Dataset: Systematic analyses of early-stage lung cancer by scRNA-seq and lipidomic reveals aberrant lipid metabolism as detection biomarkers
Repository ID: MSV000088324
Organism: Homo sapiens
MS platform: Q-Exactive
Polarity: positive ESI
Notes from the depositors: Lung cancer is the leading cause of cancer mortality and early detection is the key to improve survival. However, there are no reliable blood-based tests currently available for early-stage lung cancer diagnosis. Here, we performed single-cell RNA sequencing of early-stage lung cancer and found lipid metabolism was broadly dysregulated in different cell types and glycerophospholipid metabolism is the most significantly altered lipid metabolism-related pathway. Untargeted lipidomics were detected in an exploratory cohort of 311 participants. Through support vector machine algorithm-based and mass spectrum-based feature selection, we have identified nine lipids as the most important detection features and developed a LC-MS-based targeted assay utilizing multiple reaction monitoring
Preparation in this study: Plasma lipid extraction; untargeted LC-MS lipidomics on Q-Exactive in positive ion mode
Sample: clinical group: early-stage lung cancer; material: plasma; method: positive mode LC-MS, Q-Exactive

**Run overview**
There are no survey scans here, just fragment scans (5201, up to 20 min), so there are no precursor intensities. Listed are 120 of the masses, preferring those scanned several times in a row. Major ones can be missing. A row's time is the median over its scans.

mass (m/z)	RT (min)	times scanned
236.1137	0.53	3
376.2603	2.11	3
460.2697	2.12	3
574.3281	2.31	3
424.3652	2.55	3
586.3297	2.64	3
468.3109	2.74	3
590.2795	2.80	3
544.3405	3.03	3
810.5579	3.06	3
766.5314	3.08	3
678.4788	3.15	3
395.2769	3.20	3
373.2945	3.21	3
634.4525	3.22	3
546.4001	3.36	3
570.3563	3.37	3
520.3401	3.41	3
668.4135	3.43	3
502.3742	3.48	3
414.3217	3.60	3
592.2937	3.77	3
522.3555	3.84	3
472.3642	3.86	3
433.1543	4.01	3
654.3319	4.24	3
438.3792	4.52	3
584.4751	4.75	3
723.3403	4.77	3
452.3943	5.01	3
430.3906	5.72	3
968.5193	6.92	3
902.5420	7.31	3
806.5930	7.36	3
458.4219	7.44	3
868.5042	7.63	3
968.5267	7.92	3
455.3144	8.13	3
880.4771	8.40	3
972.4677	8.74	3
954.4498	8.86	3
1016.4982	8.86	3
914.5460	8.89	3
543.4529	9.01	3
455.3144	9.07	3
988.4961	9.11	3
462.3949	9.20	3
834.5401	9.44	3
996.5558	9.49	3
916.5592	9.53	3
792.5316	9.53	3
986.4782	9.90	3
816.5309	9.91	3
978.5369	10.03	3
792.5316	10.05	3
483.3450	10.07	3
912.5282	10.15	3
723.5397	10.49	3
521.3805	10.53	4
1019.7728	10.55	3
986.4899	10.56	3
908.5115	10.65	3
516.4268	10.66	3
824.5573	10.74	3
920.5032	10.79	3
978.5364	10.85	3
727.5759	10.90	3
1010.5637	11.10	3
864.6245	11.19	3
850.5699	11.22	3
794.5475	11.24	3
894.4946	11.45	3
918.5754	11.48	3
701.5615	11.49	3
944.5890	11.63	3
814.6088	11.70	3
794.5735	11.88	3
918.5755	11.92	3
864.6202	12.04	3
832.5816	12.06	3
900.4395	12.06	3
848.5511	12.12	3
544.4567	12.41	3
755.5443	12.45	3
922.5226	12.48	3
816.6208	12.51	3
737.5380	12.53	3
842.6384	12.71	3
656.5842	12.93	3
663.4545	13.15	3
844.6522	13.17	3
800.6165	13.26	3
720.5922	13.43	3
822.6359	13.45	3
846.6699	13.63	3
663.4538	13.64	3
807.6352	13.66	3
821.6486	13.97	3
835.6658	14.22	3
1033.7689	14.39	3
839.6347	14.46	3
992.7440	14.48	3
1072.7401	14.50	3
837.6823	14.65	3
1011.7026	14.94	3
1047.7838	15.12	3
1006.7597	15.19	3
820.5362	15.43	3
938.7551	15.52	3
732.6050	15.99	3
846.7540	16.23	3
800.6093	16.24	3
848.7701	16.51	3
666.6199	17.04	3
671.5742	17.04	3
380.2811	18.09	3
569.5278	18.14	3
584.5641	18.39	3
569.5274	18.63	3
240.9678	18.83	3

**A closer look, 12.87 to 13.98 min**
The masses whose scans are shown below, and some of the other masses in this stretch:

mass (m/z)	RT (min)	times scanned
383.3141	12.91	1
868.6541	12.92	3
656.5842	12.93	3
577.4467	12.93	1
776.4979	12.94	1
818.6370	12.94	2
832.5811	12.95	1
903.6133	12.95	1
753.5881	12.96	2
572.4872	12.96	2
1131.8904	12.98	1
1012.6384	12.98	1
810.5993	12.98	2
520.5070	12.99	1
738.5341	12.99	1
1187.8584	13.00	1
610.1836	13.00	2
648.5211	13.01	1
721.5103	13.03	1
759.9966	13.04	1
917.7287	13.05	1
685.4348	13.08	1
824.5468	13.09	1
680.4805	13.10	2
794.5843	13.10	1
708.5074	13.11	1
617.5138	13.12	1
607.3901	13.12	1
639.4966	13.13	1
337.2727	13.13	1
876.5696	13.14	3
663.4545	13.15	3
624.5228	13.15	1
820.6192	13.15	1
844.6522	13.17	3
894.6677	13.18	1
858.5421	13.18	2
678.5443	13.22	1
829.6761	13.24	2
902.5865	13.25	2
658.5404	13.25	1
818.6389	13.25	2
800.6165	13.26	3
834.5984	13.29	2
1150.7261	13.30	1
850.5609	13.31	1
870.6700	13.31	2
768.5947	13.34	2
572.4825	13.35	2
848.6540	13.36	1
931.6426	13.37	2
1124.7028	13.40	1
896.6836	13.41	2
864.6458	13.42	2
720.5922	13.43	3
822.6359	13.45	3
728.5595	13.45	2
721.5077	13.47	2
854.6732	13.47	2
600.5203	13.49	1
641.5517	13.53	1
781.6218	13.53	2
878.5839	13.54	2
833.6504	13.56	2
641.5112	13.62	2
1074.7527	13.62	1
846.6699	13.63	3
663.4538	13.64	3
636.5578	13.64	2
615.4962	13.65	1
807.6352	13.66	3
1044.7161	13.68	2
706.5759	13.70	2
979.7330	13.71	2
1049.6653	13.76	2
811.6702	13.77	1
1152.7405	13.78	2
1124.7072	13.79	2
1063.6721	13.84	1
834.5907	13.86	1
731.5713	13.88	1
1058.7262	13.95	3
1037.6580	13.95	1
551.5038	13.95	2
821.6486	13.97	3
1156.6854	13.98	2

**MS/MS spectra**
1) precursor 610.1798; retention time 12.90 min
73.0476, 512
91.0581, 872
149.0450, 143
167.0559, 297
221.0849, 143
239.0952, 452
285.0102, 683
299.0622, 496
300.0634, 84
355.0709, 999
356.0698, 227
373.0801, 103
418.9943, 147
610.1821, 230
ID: Reads as siloxane background ion.

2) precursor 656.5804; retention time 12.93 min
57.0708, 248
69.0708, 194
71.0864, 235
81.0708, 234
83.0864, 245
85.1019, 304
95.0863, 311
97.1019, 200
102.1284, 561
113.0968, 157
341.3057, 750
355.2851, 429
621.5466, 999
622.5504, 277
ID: Best ion formula, uncertain: C39H78NO6+.
Assigned peaks: 621.5466: C39H73O5+ (loss of H2O + NH3) | 355.2851: C21H39O4+ | 341.3057: C21H41O3+ | 113.0968: C7H13O+ | 97.1019: C7H13+ | 95.0863: C7H11+ | 85.1019: C6H13+ | 83.0864: C6H11+ | 81.0708: C6H9+ | 71.0864: C5H11+ | 69.0708: C5H9+ | 57.0708: C4H9+

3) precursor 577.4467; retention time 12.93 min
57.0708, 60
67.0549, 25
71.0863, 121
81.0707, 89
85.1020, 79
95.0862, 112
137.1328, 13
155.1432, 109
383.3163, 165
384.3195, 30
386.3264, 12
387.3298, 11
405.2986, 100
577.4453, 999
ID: Best ion formula, uncertain: C33H62NaO6+.
Assigned peaks: 577.4453: C33H62NaO6+ precursor | 405.2986: C23H42NaO4+ | 155.1432: C10H19O+ | 137.1328: C10H17+ | 95.0862: C7H11+ | 85.1020: C6H13+ | 81.0707: C6H9+ | 71.0863: C5H11+ | 67.0549: C5H7+ | 57.0708: C4H9+

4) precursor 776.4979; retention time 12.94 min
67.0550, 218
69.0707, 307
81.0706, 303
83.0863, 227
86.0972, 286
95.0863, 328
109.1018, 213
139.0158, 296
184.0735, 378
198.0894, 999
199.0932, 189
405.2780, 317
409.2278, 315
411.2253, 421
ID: Low-mass fragments fit 109.1018 C8H13+, 95.0863 C7H11+, 86.0972 C5H12N+, 83.0863 C6H11+, 81.0706 C6H9+, 69.0707 C5H9+, 67.0550 C5H7+. No formula scored well. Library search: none.

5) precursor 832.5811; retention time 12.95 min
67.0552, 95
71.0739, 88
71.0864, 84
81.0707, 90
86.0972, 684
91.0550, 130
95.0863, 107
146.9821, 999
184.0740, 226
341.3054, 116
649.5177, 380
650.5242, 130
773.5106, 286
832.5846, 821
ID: Best ion formula, uncertain: C46H84NNaO8P+. Class: Glycerophospholipids.
Assigned peaks: 832.5846: C46H84NNaO8P+ precursor | 773.5106: C43H75NaO8P+ (loss of C3H9N) | 341.3054: C21H41O3+ | 146.9821: C2H5NaO4P+ | 95.0863: C7H11+ | 91.0550: C7H7+ | 86.0972: C5H12N+ | 81.0707: C6H9+ | 71.0864: C5H11+ | 67.0552: C5H7+

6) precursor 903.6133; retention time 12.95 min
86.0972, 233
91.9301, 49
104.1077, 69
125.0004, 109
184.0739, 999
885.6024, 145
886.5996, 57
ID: Mass differences fit H2O to 885.6024. Low-mass fragments fit 104.1077 C5H14NO+, 86.0972 C5H12N+. No formula scored well. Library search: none.

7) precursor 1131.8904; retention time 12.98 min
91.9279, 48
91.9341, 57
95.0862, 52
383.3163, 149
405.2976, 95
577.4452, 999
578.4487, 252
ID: Best ion formula, uncertain: C66H124NaO12+. Some main peaks are unassigned, so the spectrum may be mixed.

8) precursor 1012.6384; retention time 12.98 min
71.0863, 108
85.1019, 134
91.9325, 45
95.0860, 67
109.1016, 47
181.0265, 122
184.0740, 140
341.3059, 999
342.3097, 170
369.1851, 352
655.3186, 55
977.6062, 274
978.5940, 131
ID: Mass differences fit H2O + NH3 to 977.6062. Low-mass fragments fit 95.0860 C7H11+, 85.1019 C6H13+, 71.0863 C5H11+. No formula scored well. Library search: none.

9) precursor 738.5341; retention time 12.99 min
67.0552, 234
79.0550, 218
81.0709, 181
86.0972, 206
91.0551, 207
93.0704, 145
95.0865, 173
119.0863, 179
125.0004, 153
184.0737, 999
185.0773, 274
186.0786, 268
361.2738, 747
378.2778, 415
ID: Low-mass fragments fit 119.0863 C9H11+, 95.0865 C7H11+, 93.0704 C7H9+, 91.0551 C7H7+, 86.0972 C5H12N+, 81.0709 C6H9+, 79.0550 C6H7+, 67.0552 C5H7+. Often a marker: 91.0551 (benzyl or tropylium); isomers are possible. No formula scored well. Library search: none.

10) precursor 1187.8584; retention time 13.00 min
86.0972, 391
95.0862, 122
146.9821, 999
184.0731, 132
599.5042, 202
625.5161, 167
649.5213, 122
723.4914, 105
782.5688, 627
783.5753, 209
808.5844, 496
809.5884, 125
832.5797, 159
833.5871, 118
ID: Low-mass fragments fit 95.0862 C7H11+, 86.0972 C5H12N+. No formula scored well. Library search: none.

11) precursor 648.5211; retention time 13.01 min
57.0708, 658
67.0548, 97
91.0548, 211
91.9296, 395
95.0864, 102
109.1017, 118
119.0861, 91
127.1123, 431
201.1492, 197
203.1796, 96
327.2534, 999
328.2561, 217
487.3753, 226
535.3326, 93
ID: Best ion formula, uncertain: C39H70NO6+.
Assigned peaks: 327.2534: C19H35O4+ | 203.1796: C15H23+ | 201.1492: C11H21O3+ | 127.1123: C8H15O+ | 119.0861: C9H11+ | 109.1017: C8H13+ | 95.0864: C7H11+ | 91.0548: C7H7+ | 67.0548: C5H7+ | 57.0708: C4H9+

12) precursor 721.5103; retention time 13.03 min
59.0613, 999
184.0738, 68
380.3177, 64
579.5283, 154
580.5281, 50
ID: Best ion formula, uncertain: C44H70N2O4P+. This ion alone may not settle the call.
Assigned peaks: 579.5283: C39H67N2O+ | 184.0738: C5H15NO4P+ | 59.0613: C2H7N2+

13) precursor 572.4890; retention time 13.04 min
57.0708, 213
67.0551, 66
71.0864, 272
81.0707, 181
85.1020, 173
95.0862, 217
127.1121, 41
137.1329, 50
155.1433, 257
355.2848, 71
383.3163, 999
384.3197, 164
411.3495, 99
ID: Lipid: TG 30:0 (C33H62O6, [M+NH4]+).
Assigned peaks: 411.3495: C25H47O4+ | 383.3163: C23H43O4+ | 355.2848: C21H39O4+ | 155.1433: C10H19O+ | 137.1329: C10H17+ | 127.1121: C8H15O+ | 95.0862: C7H11+ | 85.1020: C6H13+ | 81.0707: C6H9+ | 71.0864: C5H11+ | 67.0551: C5H7+ | 57.0708: C4H9+

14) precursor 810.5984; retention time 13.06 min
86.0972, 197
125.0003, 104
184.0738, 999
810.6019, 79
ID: [M+H]+ of PC 38:4, C46H84NO8P (rule-based lipid annotation).
Assigned peaks: 810.6019: C46H85NO8P+ precursor | 184.0738: C5H15NO4P+ | 125.0003: C2H6O4P+ | 86.0972: C5H12N+

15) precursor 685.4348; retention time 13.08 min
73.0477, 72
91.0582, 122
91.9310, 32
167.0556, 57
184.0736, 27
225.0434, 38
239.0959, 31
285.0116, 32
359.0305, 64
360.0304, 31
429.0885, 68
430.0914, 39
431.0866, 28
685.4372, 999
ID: Reads as siloxane background ion.

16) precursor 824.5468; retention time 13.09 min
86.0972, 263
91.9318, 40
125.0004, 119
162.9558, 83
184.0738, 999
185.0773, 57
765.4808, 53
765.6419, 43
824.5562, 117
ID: Best ion formula, uncertain: C43H80NNaO10P+. This ion alone may not settle the call.
Assigned peaks: 86.0972: C5H12N+

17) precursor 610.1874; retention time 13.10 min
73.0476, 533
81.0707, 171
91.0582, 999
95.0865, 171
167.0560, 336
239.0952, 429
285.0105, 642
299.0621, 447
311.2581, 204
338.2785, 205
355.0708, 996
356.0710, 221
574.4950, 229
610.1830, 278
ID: Reads as siloxane background ion.

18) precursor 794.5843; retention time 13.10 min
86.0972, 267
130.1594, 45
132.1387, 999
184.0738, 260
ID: Low-mass fragments fit 132.1387 C7H18NO+, 86.0972 C5H12N+. No formula scored well. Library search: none.

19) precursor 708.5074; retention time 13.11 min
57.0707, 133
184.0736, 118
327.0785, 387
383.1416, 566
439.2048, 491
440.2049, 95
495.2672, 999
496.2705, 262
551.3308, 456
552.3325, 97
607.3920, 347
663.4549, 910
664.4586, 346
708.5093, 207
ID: Mass differences fit C2H7N to 663.4549. Low-mass fragments fit 57.0707 C4H9+. No formula scored well. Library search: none.

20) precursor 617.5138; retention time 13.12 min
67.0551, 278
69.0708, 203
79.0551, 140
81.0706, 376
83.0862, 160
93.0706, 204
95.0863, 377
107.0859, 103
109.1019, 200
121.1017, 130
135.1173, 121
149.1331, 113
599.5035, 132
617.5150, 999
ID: Best ion formula, uncertain: C39H69O5+.
Assigned peaks: 617.5150: C39H69O5+ precursor | 599.5035: C39H67O4+ (loss of H2O) | 149.1331: C11H17+ | 135.1173: C10H15+ | 121.1017: C9H13+ | 109.1019: C8H13+ | 107.0859: C8H11+ | 95.0863: C7H11+ | 93.0706: C7H9+ | 83.0862: C6H11+ | 81.0706: C6H9+ | 79.0551: C6H7+ | 69.0708: C5H9+ | 67.0551: C5H7+

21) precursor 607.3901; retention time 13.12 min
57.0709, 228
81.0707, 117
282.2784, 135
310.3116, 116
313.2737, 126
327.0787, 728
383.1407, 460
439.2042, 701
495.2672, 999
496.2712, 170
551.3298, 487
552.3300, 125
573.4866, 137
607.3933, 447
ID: Ion C38H56O4P+, likely [M+H]+ of C38H55O4P; structure open. Class: Organic phosphoric acids and derivatives.
Possible structures for C38H55O4P [M+H]+ (probability): CC(C)(C)c1ccc(OP(=O)(Oc2ccc(C(C)(C)C)cc2C(C)(C)C)Oc2ccc(C(C)(C)C)cc2C(C)(C)C)cc1 (in silico) 20% | something else 80%
Assigned peaks: 607.3933: C38H56O4P+ precursor | 551.3298: C34H48O4P+ (loss of C4H8) | 495.2672: C30H40O4P+ | 439.2042: C26H32O4P+ | 383.1407: C22H24O4P+ | 327.0787: C18H16O4P+ | 81.0707: C6H9+ | 57.0709: C4H9+

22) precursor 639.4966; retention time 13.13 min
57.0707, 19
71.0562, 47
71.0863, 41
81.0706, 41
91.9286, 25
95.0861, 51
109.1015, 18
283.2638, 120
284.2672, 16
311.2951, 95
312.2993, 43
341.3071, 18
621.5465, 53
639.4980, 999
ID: Best ion formula, uncertain: C39H68NaO5+.
Assigned peaks: 639.4980: C39H68NaO5+ precursor | 341.3071: C21H41O3+ | 311.2951: C20H39O2+ | 283.2638: C18H35O2+ | 109.1015: C8H13+ | 95.0861: C7H11+ | 81.0706: C6H9+ | 71.0863: C5H11+ | 57.0707: C4H9+

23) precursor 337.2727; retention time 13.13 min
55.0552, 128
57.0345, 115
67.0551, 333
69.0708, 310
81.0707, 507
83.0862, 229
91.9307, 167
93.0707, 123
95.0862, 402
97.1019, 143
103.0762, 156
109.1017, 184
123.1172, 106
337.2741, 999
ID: A weak lead: MG 18:2, C21H38O4, [M+H-H2O]+.
Assigned peaks: 337.2741: C21H37O3+ precursor | 123.1172: C9H15+ | 109.1017: C8H13+ | 103.0762: C5H11O2+ | 97.1019: C7H13+ | 95.0862: C7H11+ | 93.0707: C7H9+ | 83.0862: C6H11+ | 81.0707: C6H9+ | 69.0708: C5H9+ | 67.0551: C5H7+ | 57.0345: C3H5O+ | 55.0552: C4H7+

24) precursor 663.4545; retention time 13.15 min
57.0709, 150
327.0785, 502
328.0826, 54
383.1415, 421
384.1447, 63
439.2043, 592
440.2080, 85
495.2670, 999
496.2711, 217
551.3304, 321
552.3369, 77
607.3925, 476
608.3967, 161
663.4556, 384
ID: [M+H]+, C42H63O4P, CC(C)(C)c1ccc(OP(=O)(Oc2ccc(C(C)(C)C)cc2C(C)(C)C)Oc2ccc(C(C)(C)C)cc2C(C)(C)C)c(C(C)(C)C)c1, Tris(2,4-di-tert-butylphenyl)phosphate [level 2]. Belongs to Organic acids and derivatives > Organic phosphoric acids and derivatives.
Assigned peaks: 663.4556: C42H64O4P+ precursor | 607.3925: C38H56O4P+ (loss of C4H8) | 551.3304: C34H48O4P+ | 495.2670: C30H40O4P+ | 439.2043: C26H32O4P+ | 383.1415: C22H24O4P+ | 327.0785: C18H16O4P+

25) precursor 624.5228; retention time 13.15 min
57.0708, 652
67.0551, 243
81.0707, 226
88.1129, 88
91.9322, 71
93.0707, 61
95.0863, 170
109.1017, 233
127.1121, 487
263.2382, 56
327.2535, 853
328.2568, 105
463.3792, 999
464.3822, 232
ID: triacylglycerol; TG 34:2; C37H66O6; [M+NH4]+.
Assigned peaks: 463.3792: C29H51O4+ | 327.2535: C19H35O4+ | 263.2382: C18H31O+ | 127.1121: C8H15O+ | 109.1017: C8H13+ | 95.0863: C7H11+ | 93.0707: C7H9+ | 88.1129: C5H14N+ | 81.0707: C6H9+ | 67.0551: C5H7+ | 57.0708: C4H9+

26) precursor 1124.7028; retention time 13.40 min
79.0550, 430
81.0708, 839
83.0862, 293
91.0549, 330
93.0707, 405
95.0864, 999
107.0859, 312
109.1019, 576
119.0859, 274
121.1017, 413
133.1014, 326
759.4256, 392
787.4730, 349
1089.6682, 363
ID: Mass differences fit H2O + NH3 to 1089.6682. Low-mass fragments fit 121.1017 C9H13+, 119.0859 C9H11+, 109.1019 C8H13+, 107.0859 C8H11+, 95.0864 C7H11+, 93.0707 C7H9+, 91.0549 C7H7+, 83.0862 C6H11+, 81.0708 C6H9+, 79.0550 C6H7+. Often a marker: 91.0549 (benzyl or tropylium); isomers are possible. No formula scored well. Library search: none.

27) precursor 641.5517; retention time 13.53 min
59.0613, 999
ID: Best ion formula, uncertain: C37H73N2O6+. This ion alone may not settle the call.
Assigned peaks: 59.0613: C2H7N2+

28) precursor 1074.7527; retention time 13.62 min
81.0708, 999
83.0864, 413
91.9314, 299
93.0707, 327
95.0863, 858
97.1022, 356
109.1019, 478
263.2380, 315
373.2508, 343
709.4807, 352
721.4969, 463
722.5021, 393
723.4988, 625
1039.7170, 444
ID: Mass differences fit H2O + NH3 to 1039.7170. Low-mass fragments fit 109.1019 C8H13+, 97.1022 C7H13+, 95.0863 C7H11+, 93.0707 C7H9+, 83.0864 C6H11+, 81.0708 C6H9+. No formula scored well. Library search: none.

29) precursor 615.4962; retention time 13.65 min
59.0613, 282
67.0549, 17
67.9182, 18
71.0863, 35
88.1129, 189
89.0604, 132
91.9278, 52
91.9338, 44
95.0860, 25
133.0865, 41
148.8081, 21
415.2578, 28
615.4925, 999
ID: Low-mass fragments fit 95.0860 C7H11+, 89.0604 C4H9O2+, 88.1129 C5H14N+, 71.0863 C5H11+, 67.0549 C5H7+, 59.0613 C2H7N2+. Often a marker: 89.0604 (polyethylene glycol unit); isomers are possible. Ranked ion formulas (unconfirmed): C34H67N2O7+, score 0.17. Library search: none.

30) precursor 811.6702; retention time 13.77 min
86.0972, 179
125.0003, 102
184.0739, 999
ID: Likely the lipid SM 42:3;O2 (C47H91N2O6P, [M+H]+).
Assigned peaks: 184.0739: C5H15NO4P+ | 125.0003: C2H6O4P+ | 86.0972: C5H12N+

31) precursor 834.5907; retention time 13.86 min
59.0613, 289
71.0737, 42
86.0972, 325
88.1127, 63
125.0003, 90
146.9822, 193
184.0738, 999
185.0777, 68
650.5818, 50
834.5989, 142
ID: Low-mass fragments fit 88.1127 C5H14N+, 86.0972 C5H12N+, 59.0613 C2H7N2+. No formula scored well. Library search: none.

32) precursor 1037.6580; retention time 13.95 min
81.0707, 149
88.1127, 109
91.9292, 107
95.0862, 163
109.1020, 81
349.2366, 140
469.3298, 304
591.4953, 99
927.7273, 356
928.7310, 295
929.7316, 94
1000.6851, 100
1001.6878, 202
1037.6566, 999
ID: Mass differences fit HCl to 1001.6878. Low-mass fragments fit 109.1020 C8H13+, 95.0862 C7H11+, 88.1127 C5H14N+, 81.0707 C6H9+. No formula scored well. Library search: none.

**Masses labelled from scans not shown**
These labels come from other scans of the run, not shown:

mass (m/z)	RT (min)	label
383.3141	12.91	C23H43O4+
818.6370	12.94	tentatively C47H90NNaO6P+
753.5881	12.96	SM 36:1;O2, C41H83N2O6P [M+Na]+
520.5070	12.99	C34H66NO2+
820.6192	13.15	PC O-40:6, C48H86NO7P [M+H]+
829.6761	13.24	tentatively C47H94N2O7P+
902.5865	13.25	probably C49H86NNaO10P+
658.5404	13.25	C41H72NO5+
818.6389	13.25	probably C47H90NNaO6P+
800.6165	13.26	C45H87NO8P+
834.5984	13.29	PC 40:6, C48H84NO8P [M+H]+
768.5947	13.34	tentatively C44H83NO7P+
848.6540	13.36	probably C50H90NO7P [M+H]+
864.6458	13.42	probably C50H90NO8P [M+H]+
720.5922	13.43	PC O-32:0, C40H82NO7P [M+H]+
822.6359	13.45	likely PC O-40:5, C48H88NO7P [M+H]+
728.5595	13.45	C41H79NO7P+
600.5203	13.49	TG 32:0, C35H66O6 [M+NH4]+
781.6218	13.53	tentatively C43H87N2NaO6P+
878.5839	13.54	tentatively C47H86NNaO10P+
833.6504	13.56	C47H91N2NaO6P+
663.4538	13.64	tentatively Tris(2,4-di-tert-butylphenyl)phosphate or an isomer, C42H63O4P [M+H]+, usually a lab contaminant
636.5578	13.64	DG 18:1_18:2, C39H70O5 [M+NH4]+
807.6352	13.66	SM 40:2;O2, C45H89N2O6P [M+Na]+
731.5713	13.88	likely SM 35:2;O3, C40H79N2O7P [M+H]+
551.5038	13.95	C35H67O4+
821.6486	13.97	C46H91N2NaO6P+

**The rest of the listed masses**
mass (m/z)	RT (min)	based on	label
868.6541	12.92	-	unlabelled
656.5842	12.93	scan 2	tentatively C39H78NO6+
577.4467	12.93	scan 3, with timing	probably [M+Na]+ of the molecule that gives 572.4872 (TG 30:0)
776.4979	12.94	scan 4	unlabelled
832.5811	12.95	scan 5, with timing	probably [M+Na]+ of the molecule that gives 810.5993 (PC 38:4)
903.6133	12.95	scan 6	unlabelled
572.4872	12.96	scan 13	TG 30:0, C33H62O6 [M+NH4]+
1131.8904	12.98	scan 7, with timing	probably [2M+Na]+ of the molecule that gives 572.4872 (TG 30:0)
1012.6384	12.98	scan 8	unlabelled
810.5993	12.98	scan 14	PC 38:4, C46H84NO8P [M+H]+
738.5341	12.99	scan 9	unlabelled
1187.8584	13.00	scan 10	unlabelled
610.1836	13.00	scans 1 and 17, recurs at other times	probably a siloxane background ion (perhaps background, or a peak's tail)
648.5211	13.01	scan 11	tentatively C39H70NO6+
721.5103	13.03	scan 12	tentatively C44H70N2O4P+
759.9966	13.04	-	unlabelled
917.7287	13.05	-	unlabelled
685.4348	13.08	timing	probably [M+Na]+ of the molecule that gives 663.4545 (putatively Tris(2,4-di-tert-butylphenyl)phosphate), usually a lab contaminant
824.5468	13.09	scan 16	tentatively C43H80NNaO10P+
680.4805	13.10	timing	probably [M+NH4]+ of the molecule that gives 663.4545 (putatively Tris(2,4-di-tert-butylphenyl)phosphate), usually a lab contaminant
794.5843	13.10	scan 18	unlabelled
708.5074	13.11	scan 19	unlabelled
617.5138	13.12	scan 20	tentatively C39H69O5+
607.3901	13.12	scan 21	probably C38H55O4P [M+H]+
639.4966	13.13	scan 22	tentatively C39H68NaO5+
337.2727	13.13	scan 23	tentatively MG 18:2, C21H38O4 [M+H-H2O]+
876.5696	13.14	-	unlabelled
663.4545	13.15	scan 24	putatively Tris(2,4-di-tert-butylphenyl)phosphate, C42H63O4P [M+H]+, usually a lab contaminant
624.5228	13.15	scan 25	TG 34:2, C37H66O6 [M+NH4]+
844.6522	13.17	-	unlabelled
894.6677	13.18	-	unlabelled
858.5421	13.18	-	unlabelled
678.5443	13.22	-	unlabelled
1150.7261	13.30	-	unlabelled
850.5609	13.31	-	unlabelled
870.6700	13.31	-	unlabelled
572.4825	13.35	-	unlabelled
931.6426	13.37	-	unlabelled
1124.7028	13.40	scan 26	unlabelled
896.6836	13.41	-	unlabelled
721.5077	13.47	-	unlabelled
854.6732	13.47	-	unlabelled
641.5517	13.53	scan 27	tentatively C37H73N2O6+
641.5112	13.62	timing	probably [M+Na]+ of the molecule that gives 636.5578 (DG 18:1_18:2)
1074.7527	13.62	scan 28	unlabelled
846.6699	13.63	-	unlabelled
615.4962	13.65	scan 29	unlabelled
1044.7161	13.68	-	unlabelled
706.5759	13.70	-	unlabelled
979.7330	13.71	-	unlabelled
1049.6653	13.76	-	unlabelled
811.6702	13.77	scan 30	likely SM 42:3;O2, C47H91N2O6P [M+H]+
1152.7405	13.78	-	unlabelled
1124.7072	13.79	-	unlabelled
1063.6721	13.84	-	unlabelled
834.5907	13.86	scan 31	unlabelled
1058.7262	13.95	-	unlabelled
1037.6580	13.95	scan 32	unlabelled
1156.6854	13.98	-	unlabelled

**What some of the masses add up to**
- At 12.96 min, 3 masses probably come from one molecule, TG 30:0 (C33H62O6): 572.4872 [M+NH4]+, 577.4467 [M+Na]+ and 1131.8904 [2M+Na]+.
- At 12.98 min, 2 masses probably come from one molecule, PC 38:4 (C46H84NO8P): 810.5993 [M+H]+ and 832.5811 [M+Na]+.
- At 13.15 min, 3 masses probably come from one molecule, putatively Tris(2,4-di-tert-butylphenyl)phosphate (C42H63O4P), usually a lab contaminant: 663.4545 [M+H]+, 685.4348 [M+Na]+ and 680.4805 [M+NH4]+.
- At 13.64 min, 2 masses probably come from one molecule, DG 18:1_18:2 (C39H70O5): 636.5578 [M+NH4]+ and 641.5112 [M+Na]+.